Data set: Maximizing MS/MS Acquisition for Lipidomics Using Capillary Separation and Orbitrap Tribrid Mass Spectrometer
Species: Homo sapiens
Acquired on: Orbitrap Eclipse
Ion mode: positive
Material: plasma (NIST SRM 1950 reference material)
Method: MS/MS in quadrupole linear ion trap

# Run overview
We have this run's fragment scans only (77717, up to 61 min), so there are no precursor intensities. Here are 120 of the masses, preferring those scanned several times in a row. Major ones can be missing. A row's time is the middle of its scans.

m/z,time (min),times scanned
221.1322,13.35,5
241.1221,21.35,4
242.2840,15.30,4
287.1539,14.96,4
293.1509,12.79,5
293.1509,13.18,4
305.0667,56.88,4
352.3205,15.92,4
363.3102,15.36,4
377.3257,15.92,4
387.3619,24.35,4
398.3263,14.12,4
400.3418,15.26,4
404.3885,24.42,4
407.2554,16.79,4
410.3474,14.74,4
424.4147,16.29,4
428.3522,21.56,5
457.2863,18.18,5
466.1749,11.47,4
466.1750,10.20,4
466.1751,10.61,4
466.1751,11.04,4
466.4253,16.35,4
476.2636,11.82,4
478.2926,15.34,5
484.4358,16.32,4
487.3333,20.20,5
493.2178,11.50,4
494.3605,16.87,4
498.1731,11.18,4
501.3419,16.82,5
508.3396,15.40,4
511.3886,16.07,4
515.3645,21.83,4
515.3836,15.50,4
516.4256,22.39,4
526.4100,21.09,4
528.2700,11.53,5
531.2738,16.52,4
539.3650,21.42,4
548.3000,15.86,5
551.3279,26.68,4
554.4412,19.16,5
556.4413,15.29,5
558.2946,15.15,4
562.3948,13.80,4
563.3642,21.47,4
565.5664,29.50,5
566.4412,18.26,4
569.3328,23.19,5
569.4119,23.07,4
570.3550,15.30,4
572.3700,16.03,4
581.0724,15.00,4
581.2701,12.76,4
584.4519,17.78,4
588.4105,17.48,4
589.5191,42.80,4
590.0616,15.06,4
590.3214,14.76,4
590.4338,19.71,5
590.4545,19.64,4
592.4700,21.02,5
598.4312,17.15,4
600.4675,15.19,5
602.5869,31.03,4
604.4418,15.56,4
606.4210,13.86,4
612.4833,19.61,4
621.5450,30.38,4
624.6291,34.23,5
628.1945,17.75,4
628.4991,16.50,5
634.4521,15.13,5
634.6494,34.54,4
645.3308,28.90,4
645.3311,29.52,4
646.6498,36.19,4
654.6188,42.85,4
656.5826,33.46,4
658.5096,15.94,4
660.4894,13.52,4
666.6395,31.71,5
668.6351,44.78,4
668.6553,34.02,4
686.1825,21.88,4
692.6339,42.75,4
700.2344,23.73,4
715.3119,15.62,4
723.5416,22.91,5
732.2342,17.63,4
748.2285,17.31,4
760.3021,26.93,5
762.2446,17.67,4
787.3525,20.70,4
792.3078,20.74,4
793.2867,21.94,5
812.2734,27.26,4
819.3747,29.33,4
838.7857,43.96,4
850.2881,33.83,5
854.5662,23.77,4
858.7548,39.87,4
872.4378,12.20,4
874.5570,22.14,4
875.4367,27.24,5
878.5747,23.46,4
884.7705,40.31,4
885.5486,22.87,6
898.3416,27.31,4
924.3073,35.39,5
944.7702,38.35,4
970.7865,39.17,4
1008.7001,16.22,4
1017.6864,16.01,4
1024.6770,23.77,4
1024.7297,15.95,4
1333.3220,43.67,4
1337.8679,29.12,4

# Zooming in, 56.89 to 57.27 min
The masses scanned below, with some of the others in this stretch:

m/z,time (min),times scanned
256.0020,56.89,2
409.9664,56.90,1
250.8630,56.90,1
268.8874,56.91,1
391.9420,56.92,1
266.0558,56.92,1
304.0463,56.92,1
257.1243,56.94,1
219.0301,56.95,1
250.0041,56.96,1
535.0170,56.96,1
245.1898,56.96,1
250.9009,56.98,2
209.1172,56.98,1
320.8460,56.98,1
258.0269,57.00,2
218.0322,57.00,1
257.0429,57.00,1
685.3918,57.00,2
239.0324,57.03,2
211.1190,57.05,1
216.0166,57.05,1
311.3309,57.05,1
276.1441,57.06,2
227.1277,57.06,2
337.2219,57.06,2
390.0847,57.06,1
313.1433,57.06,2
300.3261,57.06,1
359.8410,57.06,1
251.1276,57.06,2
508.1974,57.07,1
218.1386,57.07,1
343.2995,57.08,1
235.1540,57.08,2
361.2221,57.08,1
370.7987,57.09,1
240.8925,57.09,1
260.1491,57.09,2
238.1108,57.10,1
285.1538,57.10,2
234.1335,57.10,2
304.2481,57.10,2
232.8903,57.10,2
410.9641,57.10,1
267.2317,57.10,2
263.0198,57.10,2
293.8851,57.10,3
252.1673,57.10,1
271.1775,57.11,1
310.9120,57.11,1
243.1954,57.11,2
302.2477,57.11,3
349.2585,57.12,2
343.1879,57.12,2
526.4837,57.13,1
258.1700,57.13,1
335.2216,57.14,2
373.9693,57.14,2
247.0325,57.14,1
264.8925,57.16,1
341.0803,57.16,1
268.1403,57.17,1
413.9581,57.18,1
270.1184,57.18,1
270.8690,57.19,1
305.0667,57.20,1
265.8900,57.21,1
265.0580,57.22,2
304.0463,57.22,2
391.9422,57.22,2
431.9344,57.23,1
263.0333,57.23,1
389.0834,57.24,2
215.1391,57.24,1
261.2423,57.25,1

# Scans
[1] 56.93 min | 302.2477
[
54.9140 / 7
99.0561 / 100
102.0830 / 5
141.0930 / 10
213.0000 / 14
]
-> Best ion formula, uncertain: C20H32NO+. Much of the strong signal is not assigned to this ion.

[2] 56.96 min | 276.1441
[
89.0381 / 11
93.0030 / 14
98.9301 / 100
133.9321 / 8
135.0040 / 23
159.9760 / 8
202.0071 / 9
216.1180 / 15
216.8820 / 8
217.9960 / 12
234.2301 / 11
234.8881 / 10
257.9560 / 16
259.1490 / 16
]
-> No confident match or formula.

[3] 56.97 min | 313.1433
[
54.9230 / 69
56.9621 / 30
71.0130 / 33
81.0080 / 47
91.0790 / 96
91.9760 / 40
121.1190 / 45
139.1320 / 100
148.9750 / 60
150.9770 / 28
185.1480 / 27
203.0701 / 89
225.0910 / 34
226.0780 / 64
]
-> Best ion formula, uncertain: C19H21O4+. Much of the strong signal is not assigned to this ion.

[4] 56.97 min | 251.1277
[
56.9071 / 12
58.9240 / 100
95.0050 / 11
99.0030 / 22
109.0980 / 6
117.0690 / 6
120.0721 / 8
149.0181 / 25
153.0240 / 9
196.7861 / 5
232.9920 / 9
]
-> The ion is C14H19O4+. A better scan would help confirm this. Much of the strong signal is not assigned to this ion.

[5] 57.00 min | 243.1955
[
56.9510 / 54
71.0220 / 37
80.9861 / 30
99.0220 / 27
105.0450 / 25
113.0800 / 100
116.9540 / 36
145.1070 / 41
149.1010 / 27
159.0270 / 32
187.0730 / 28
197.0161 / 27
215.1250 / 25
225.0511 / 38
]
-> Not annotated.

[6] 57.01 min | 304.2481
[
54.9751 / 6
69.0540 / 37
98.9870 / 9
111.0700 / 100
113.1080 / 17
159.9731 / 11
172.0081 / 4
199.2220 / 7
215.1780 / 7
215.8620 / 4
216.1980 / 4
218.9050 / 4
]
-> The ion is C16H34NO4+. A better scan would help confirm this. Much of the strong signal is not assigned to this ion.

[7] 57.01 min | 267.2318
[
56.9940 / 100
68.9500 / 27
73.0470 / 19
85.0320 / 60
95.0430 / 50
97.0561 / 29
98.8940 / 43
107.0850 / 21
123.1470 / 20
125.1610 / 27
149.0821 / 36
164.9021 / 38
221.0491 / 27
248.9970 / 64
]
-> Best ion formula, uncertain: C17H31O2+. Much of the strong signal is not assigned to this ion.

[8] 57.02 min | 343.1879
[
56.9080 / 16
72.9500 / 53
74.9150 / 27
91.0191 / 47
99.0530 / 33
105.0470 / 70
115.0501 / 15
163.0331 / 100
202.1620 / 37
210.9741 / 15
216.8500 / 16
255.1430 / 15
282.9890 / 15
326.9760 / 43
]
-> Not annotated.

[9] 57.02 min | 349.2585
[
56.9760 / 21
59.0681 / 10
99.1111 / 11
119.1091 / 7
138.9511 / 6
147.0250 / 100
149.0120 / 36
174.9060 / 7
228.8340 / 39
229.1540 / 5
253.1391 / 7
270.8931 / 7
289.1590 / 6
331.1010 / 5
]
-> Best ion formula, uncertain: C18H37O6+. A better scan would help confirm this. Much of the strong signal is not assigned to this ion.

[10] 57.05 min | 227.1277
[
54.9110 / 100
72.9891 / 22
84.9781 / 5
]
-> The ion is C12H19O4+. A better scan would help confirm this. Much of the strong signal is not assigned to this ion.

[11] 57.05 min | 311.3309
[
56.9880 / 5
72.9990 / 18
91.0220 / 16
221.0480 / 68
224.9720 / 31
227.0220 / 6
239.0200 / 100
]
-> Reads as siloxane background ion. A better scan would help confirm this. Estimated probability 0.93.

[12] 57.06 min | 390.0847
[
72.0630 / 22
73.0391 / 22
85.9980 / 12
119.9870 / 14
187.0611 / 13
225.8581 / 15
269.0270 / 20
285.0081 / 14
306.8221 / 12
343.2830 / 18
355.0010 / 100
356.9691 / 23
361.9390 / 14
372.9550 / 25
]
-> Unknown.

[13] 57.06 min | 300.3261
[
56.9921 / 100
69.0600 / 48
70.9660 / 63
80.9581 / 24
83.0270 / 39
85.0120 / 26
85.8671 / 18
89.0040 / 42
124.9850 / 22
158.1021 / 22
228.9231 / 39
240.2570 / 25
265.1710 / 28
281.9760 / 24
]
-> Best ion formula, uncertain: C19H42NO+. Much of the strong signal is not assigned to this ion.

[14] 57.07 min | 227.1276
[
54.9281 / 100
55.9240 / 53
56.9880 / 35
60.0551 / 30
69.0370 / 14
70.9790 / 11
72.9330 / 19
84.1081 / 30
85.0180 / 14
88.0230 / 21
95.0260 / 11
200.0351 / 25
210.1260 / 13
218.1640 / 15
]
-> Best ion formula, uncertain: C12H19O4+. Much of the strong signal is not assigned to this ion.

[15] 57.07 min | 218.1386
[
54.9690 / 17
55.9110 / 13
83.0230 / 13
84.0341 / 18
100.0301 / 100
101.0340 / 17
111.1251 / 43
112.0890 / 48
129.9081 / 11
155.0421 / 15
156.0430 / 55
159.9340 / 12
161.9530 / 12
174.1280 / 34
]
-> Best ion formula, uncertain: C10H20NO4+. Much of the strong signal is not assigned to this ion.

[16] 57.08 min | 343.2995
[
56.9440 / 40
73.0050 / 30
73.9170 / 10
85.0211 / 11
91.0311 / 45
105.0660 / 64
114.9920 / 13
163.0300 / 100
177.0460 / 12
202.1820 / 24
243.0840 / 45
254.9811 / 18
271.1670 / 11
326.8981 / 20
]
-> Not annotated.

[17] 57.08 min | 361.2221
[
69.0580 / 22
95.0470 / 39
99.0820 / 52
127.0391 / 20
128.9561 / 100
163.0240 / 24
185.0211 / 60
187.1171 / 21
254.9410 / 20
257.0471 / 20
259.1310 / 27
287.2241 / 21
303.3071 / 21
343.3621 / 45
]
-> No confident match or formula.

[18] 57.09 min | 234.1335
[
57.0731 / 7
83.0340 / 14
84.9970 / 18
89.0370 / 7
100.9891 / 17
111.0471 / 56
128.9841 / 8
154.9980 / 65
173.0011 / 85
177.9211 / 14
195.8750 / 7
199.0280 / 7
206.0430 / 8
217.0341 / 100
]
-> Best ion formula, uncertain: C10H20NO5+. This ion alone may not settle the call. Much of the strong signal is not assigned to this ion.

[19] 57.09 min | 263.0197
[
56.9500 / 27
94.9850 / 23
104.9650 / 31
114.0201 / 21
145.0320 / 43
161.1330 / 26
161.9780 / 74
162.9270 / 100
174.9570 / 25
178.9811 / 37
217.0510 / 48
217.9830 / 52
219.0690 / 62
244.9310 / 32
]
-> Not annotated.

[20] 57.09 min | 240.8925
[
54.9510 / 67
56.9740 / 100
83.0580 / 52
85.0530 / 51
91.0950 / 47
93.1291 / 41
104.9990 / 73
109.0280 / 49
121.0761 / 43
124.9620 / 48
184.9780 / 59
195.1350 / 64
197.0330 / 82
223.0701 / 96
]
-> Unassigned.

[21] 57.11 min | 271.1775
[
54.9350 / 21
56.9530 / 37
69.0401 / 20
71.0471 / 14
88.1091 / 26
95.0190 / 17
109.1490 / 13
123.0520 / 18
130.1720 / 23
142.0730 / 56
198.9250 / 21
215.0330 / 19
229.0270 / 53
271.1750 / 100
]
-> Not annotated.

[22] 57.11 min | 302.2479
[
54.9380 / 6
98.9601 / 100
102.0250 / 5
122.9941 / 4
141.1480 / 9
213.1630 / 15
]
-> Best ion formula, uncertain: C20H32NO+. Much of the strong signal is not assigned to this ion.

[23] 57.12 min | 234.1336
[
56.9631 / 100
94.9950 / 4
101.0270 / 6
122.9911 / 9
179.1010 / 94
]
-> Best ion formula, uncertain: C10H20NO5+. Much of the strong signal is not assigned to this ion.

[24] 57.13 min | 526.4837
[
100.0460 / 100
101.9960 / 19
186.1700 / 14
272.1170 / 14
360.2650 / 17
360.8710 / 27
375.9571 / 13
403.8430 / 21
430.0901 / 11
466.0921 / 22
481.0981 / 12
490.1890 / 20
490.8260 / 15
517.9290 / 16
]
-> Best ion formula, uncertain: C32H64NO4+. A better scan would help confirm this. Much of the strong signal is not assigned to this ion.

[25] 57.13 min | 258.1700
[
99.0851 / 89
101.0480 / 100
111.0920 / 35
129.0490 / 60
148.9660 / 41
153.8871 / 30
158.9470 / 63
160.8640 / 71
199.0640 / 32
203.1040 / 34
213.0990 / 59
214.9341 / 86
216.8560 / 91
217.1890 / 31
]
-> Best ion formula, uncertain: C13H24NO4+. Much of the strong signal is not assigned to this ion.

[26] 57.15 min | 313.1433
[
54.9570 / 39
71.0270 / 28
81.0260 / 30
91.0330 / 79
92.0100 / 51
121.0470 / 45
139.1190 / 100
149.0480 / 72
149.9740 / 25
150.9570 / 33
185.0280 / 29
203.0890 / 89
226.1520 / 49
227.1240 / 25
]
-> Best ion formula, uncertain: C19H21O4+. A better scan would help confirm this. Much of the strong signal is not assigned to this ion.

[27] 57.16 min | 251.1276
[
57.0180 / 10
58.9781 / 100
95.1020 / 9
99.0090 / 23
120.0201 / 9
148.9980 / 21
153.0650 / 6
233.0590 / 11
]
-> The ion is C14H19O4+. A better scan would help confirm this. Much of the strong signal is not assigned to this ion.

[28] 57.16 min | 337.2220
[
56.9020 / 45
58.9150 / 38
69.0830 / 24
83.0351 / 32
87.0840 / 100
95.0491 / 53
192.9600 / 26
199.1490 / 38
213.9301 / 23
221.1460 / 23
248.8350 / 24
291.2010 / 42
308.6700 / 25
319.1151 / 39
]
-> Unassigned.

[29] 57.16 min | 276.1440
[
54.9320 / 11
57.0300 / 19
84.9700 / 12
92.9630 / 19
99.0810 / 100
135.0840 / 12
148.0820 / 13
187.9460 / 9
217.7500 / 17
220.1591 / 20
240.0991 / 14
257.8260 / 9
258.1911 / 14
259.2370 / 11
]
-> Best ion formula, uncertain: C12H22NO6+.

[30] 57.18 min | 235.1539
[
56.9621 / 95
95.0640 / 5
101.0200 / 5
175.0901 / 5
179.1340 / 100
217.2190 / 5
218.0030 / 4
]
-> The ion is C11H23O5+. A better scan would help confirm this.

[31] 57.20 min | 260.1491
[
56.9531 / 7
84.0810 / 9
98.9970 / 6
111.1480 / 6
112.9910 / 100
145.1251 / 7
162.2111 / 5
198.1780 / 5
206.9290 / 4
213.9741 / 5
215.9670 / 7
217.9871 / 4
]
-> Best ion formula, uncertain: C12H22NO5+. Much of the strong signal is not assigned to this ion.

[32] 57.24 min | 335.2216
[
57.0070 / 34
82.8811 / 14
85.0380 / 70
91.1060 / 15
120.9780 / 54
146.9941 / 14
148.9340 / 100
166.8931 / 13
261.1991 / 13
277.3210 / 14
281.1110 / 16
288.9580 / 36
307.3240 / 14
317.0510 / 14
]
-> Best ion formula, uncertain: C20H31O4+.

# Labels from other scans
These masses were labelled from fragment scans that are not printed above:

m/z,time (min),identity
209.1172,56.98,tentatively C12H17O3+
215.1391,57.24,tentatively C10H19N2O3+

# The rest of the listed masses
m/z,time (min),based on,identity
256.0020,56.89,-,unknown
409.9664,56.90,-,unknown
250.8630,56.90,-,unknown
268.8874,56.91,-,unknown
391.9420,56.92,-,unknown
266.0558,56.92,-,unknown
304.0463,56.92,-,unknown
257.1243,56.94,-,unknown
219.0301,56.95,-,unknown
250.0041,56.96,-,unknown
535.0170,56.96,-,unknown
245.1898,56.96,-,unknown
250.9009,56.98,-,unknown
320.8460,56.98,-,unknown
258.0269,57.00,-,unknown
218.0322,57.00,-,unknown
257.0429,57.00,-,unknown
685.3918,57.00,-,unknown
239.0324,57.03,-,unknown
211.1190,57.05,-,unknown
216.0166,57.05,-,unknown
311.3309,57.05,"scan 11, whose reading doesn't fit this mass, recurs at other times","unknown (perhaps background, or a peak's tail)"
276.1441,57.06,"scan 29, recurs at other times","tentatively C12H22NO6+ (perhaps background, or a peak's tail)"
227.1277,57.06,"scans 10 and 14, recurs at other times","probably C12H19O4+ (the spectrum may be mixed) (perhaps background, or a peak's tail)"
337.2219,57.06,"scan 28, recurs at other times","unknown (perhaps background, or a peak's tail)"
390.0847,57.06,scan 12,unknown
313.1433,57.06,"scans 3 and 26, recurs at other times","tentatively C19H21O4+ (the spectrum may be mixed) (perhaps background, or a peak's tail)"
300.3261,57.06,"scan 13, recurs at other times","tentatively C19H42NO+ (the spectrum may be mixed) (perhaps background, or a peak's tail)"
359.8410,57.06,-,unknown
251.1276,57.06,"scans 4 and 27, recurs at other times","probably C14H19O4+ (the spectrum may be mixed) (perhaps background, or a peak's tail)"
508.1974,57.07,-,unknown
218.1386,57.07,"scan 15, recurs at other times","tentatively C10H20NO4+ (the spectrum may be mixed) (perhaps background, or a peak's tail)"
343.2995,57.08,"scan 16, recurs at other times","unknown (perhaps background, or a peak's tail)"
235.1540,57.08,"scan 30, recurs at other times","probably C11H23O5+ (perhaps background, or a peak's tail)"
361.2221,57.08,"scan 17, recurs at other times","unknown (perhaps background, or a peak's tail)"
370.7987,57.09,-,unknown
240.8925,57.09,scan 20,unknown
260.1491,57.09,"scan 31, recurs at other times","tentatively C12H22NO5+ (the spectrum may be mixed) (perhaps background, or a peak's tail)"
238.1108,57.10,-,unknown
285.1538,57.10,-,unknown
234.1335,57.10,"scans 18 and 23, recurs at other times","tentatively C10H20NO5+ (the spectrum may be mixed) (perhaps background, or a peak's tail)"
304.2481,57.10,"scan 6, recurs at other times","probably C16H34NO4+ (the spectrum may be mixed) (perhaps background, or a peak's tail)"
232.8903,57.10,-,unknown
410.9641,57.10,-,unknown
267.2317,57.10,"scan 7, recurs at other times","tentatively C17H31O2+ (the spectrum may be mixed) (perhaps background, or a peak's tail)"
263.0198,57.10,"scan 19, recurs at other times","unknown (perhaps background, or a peak's tail)"
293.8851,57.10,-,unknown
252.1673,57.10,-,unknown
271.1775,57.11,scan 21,unknown
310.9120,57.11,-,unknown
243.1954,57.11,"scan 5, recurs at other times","unknown (perhaps background, or a peak's tail)"
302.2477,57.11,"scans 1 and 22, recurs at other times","tentatively C20H32NO+ (the spectrum may be mixed) (perhaps background, or a peak's tail)"
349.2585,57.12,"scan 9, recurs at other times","tentatively C18H37O6+ (the spectrum may be mixed) (perhaps background, or a peak's tail)"
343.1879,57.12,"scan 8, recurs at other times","unknown (perhaps background, or a peak's tail)"
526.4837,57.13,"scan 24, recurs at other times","tentatively C32H64NO4+ (the spectrum may be mixed) (perhaps background, or a peak's tail)"
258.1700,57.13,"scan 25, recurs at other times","tentatively C13H24NO4+ (the spectrum may be mixed) (perhaps background, or a peak's tail)"
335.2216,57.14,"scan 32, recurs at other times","tentatively C20H31O4+ (perhaps background, or a peak's tail)"
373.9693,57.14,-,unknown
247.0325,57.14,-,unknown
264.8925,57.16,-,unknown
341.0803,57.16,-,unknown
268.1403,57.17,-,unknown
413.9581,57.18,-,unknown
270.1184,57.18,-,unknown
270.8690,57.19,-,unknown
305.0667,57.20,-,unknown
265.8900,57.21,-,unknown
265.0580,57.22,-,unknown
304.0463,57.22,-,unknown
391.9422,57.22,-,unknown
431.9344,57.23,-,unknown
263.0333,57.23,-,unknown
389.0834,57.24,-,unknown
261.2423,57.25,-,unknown